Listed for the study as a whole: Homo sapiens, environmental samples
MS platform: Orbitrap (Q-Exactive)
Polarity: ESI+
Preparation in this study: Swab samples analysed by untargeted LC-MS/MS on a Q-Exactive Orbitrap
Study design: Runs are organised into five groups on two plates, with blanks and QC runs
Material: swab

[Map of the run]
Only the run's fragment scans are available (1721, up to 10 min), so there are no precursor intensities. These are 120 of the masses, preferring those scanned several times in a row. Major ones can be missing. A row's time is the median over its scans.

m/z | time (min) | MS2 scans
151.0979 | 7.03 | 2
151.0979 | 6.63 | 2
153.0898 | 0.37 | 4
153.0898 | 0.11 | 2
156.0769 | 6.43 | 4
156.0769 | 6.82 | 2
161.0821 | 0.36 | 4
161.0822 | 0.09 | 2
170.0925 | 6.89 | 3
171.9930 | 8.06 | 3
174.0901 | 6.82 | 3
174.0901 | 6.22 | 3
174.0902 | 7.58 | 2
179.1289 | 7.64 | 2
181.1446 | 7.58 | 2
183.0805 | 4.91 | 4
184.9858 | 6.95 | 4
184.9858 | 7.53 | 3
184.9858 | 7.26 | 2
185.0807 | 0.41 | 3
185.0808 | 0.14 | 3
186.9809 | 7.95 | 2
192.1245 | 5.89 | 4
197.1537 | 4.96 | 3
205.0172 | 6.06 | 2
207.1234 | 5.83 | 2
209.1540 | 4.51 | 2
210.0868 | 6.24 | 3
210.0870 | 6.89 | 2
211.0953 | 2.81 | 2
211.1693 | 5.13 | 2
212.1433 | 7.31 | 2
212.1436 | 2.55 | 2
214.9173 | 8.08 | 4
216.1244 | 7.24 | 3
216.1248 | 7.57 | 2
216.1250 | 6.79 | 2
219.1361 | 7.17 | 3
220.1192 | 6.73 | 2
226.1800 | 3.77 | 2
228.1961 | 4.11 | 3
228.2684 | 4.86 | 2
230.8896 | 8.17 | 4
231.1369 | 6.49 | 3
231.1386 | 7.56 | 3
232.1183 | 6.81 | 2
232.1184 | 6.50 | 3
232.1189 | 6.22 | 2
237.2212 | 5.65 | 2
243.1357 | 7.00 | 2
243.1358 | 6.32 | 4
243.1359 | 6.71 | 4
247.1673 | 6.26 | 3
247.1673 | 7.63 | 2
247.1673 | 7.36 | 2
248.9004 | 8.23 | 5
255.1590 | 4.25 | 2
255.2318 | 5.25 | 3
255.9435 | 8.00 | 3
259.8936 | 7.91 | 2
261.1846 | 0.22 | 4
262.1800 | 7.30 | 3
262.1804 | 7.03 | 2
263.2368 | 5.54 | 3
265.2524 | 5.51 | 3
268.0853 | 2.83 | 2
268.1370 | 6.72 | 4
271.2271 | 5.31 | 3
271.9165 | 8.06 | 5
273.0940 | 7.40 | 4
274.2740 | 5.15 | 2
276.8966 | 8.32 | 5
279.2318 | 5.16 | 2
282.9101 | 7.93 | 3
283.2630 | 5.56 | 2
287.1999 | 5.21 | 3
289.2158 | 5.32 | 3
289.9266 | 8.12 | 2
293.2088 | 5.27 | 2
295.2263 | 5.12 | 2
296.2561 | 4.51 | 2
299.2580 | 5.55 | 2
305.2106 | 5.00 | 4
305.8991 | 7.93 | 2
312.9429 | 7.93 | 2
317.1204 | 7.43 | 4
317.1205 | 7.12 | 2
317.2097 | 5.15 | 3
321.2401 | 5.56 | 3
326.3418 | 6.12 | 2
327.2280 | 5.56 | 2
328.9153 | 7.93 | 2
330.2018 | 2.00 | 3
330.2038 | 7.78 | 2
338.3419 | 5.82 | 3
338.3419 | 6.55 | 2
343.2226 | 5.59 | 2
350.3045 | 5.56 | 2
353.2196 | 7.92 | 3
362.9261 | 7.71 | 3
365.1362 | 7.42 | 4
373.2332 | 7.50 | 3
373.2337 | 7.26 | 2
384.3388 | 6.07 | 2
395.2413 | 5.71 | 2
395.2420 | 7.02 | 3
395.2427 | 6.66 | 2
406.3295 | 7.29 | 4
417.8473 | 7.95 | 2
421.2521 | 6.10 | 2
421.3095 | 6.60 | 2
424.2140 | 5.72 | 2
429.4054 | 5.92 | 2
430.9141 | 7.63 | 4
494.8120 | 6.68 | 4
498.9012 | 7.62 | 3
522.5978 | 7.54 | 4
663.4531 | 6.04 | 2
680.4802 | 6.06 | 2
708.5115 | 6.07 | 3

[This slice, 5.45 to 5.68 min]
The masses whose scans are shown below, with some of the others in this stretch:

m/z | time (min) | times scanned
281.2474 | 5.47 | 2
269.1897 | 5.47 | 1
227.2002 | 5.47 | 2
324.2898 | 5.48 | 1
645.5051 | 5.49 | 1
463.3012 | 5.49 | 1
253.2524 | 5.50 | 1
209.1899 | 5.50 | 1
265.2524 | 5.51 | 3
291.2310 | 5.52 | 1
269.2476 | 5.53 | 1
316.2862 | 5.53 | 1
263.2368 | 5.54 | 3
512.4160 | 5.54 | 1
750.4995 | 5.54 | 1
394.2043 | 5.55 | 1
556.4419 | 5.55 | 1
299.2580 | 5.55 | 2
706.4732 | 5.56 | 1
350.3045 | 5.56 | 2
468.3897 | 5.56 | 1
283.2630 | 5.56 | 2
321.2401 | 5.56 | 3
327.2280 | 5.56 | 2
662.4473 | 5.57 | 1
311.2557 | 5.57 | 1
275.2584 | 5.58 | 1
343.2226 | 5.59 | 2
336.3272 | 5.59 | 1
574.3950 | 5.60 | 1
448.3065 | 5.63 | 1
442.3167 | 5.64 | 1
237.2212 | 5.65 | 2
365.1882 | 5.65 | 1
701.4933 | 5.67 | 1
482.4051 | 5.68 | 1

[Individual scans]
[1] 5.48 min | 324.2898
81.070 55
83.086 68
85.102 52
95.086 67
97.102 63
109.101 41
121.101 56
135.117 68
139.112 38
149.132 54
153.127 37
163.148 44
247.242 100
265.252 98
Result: The ion is C20H38NO2+.
Peaks:
81.070: C6H9+
83.086: C6H11+
85.102: C6H13+
95.086: C7H11+
97.102: C7H13+
109.101: C8H13+
121.101: C9H13+
135.117: C10H15+
139.112: C9H15O+
149.132: C11H17+
153.127: C10H17O+
163.148: C12H19+

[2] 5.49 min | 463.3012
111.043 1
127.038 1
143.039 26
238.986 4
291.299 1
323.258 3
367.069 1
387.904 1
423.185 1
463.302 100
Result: Tentative composition C25H44NaO6+. This ion alone may not settle the call.

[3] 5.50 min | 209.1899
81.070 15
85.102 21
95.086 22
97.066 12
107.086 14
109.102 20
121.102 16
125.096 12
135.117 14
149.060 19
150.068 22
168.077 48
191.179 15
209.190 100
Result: The ion is C14H25O+.

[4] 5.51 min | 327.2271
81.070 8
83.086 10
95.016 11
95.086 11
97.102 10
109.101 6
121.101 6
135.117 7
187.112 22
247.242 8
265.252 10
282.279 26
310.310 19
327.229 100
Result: Fragments with one fitting formula: 135.117 C10H15+, 121.101 C9H13+, 109.101 C8H13+, 97.102 C7H13+, 95.086 C7H11+, 83.086 C6H11+, 81.070 C6H9+.

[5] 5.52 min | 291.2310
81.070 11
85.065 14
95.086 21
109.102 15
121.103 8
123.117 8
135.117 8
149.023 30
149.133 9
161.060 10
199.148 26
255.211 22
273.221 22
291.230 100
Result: Mass differences fit H2O to 273.221, 2 H2O to 255.211. Fragments with one fitting formula: 149.133 C11H17+, 135.117 C10H15+, 123.117 C9H15+, 109.102 C8H13+, 95.086 C7H11+, 85.065 C5H9O+, 81.070 C6H9+.

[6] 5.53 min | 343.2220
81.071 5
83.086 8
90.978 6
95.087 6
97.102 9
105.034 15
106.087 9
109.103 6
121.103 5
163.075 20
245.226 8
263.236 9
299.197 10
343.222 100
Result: Tentative formulas, best first: C17H31N2O5+, score 0.09. Fragments with one fitting formula: 106.087 C4H12NO2+, 97.102 C7H13+, 83.086 C6H11+.

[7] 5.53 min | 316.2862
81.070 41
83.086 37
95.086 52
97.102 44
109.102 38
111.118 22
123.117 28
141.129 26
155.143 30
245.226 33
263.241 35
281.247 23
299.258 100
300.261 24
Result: Fragments with one fitting formula: 109.102 C8H13+, 97.102 C7H13+, 95.086 C7H11+, 83.086 C6H11+, 81.070 C6H9+.

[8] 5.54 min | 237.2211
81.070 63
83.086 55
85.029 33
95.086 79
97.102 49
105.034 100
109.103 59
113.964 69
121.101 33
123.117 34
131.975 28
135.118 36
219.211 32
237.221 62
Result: The ion is C16H29O+.

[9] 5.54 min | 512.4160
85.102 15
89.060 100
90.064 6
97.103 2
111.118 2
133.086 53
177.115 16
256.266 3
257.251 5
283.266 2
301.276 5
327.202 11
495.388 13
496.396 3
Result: [M+NH4]+ of C26H54O8; a weak lead is Dodecylheptaglycol, CCCCCCCCCCCCOCCOCCOCCOCCOCCOCCOCCO or something close to it. Class: Organooxygen compounds.
Peaks:
85.102: C6H13+
89.060: C4H9O2+
133.086: C6H13O3+
177.115: C11H15NO+•
327.202: C14H31O8+

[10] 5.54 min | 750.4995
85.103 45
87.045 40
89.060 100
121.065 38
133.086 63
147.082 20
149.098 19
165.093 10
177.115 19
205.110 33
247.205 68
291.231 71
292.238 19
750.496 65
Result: Fragments with one fitting formula: 133.086 C6H13O3+, 121.065 C8H9O+, 89.060 C4H9O2+, 87.045 C4H7O2+. Possible markers: 133.086 (polyethylene glycol unit), 89.060 (polyethylene glycol unit).

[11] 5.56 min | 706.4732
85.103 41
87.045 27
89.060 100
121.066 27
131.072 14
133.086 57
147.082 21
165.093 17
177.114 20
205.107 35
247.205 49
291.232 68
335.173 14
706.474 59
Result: Tentative composition C36H68NO12+. A better scan would help confirm this.

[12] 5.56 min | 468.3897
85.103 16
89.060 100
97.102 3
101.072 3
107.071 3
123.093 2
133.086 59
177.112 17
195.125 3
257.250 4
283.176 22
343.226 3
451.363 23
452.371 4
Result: C24H54NO7+; most likely C24H50O7 as [M+NH4]+. No structure assigned. Class: Organooxygen compounds.
Possible structures for C24H50O7 [M+NH4]+ (probability):
Hexaethylene glycol monododecyl ether, CCCCCCCCCCCCOCCOCCOCCOCCOCCOCCO: 0.38
CCCCCCCCCCC(C)OCCOCCOCCOCCOCCOCCO (in silico): 0.05
not listed: 0.57
Peaks:
283.176: C12H27O7+

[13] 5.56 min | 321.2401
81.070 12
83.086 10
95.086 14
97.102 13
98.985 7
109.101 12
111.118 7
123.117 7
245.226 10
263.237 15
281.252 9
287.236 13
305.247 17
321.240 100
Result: C18H34NaO3+; most likely C18H34O3 as [M+Na]+. No structure assigned.

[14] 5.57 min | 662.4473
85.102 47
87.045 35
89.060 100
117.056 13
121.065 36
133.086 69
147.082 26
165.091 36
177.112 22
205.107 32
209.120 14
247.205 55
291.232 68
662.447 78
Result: [M+NH4]+ of C34H60O11; best candidate, uncertain: CCCCCCCCCc1ccc(OCCOCCOCCOCCOCCOCCOCCOCCOCCC(=O)O)cc1.
Possible structures for C34H60O11 [M+NH4]+ (probability):
CCCCCCCCCc1ccc(OCCOCCOCCOCCOCCOCCOCCOCCOCCC(=O)O)cc1: 0.56
CCCCCCCCCc1ccc(OCCOCCOCCOCCOCCOCCOCCOCCOCC(=O)OC)cc1: 0.05
CCCCCCCCc1ccc(OCCOCCOCCOCCOCCOCCOCCOCCOCCOCC=O)cc1: 0.03
not listed: 0.36
Peaks:
85.102: C6H13+
89.060: C4H9O2+
121.065: C8H9O+
133.086: C6H13O3+
165.091: C10H13O2+
177.112: C8H17O4+
205.107: C9H17O5+
209.120: C15H15N+•
662.447: precursor

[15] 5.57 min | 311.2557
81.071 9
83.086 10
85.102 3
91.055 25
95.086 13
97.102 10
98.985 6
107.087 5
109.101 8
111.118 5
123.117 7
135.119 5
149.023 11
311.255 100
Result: Tentative composition C17H36NaO3+.

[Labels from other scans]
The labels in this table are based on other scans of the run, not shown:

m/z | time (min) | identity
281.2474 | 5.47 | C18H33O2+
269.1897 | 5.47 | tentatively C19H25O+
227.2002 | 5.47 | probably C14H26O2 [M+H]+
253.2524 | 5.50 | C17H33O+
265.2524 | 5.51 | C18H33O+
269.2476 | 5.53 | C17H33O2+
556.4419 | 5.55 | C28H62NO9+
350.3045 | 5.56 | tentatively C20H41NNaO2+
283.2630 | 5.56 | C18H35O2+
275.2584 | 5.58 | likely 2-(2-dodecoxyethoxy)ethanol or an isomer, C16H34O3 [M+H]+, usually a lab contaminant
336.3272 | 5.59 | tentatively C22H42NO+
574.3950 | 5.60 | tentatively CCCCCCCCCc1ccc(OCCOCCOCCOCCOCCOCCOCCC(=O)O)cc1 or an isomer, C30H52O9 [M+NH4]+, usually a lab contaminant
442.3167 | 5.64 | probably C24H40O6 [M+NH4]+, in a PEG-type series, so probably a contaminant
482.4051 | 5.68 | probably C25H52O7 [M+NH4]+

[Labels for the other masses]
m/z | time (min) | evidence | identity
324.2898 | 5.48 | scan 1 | C20H38NO2+
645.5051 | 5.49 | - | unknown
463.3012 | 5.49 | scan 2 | tentatively C25H44NaO6+
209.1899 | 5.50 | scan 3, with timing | probably [M+H-H2O]+ of the molecule that gives 227.2002 (C14H26O2)
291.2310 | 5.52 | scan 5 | unknown
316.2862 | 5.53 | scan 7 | unknown
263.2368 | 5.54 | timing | probably [M+H-2H2O]+ of the molecule that gives 321.2401 (C18H34O3)
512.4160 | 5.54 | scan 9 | tentatively Dodecylheptaglycol or an isomer, C26H54O8 [M+NH4]+, usually a lab contaminant
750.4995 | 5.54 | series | likely a PEG-type polymer or detergent, one of a series with steps of C2H4O
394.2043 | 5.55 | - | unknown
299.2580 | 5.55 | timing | probably [M+H]+ of the molecule that gives 321.2401 (C18H34O3)
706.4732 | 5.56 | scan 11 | tentatively C36H68NO12+, in a PEG-type series, so probably a contaminant
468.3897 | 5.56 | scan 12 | probably C24H50O7 [M+NH4]+
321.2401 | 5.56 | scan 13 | probably C18H34O3 [M+Na]+
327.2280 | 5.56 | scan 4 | unknown
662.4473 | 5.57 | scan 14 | tentatively CCCCCCCCCc1ccc(OCCOCCOCCOCCOCCOCCOCCOCCOCCC(=O)O)cc1, C34H60O11 [M+NH4]+, usually a lab contaminant
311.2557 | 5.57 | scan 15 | tentatively C17H36NaO3+
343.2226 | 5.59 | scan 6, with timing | probably [M+2Na-H]+ of the molecule that gives 321.2401 (C18H34O3)
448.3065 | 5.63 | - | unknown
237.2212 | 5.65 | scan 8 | probably C16H29O+
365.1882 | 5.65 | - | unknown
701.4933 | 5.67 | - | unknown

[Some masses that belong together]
- At 5.47 min, 2 masses probably come from one molecule, C14H26O2: 227.2002 [M+H]+ and 209.1899 [M+H-H2O]+.
- At 5.56 min, 4 masses probably come from one molecule, C18H34O3: 321.2401 [M+Na]+, 299.2580 [M+H]+, 263.2368 [M+H-2H2O]+ and 343.2226 [M+2Na-H]+.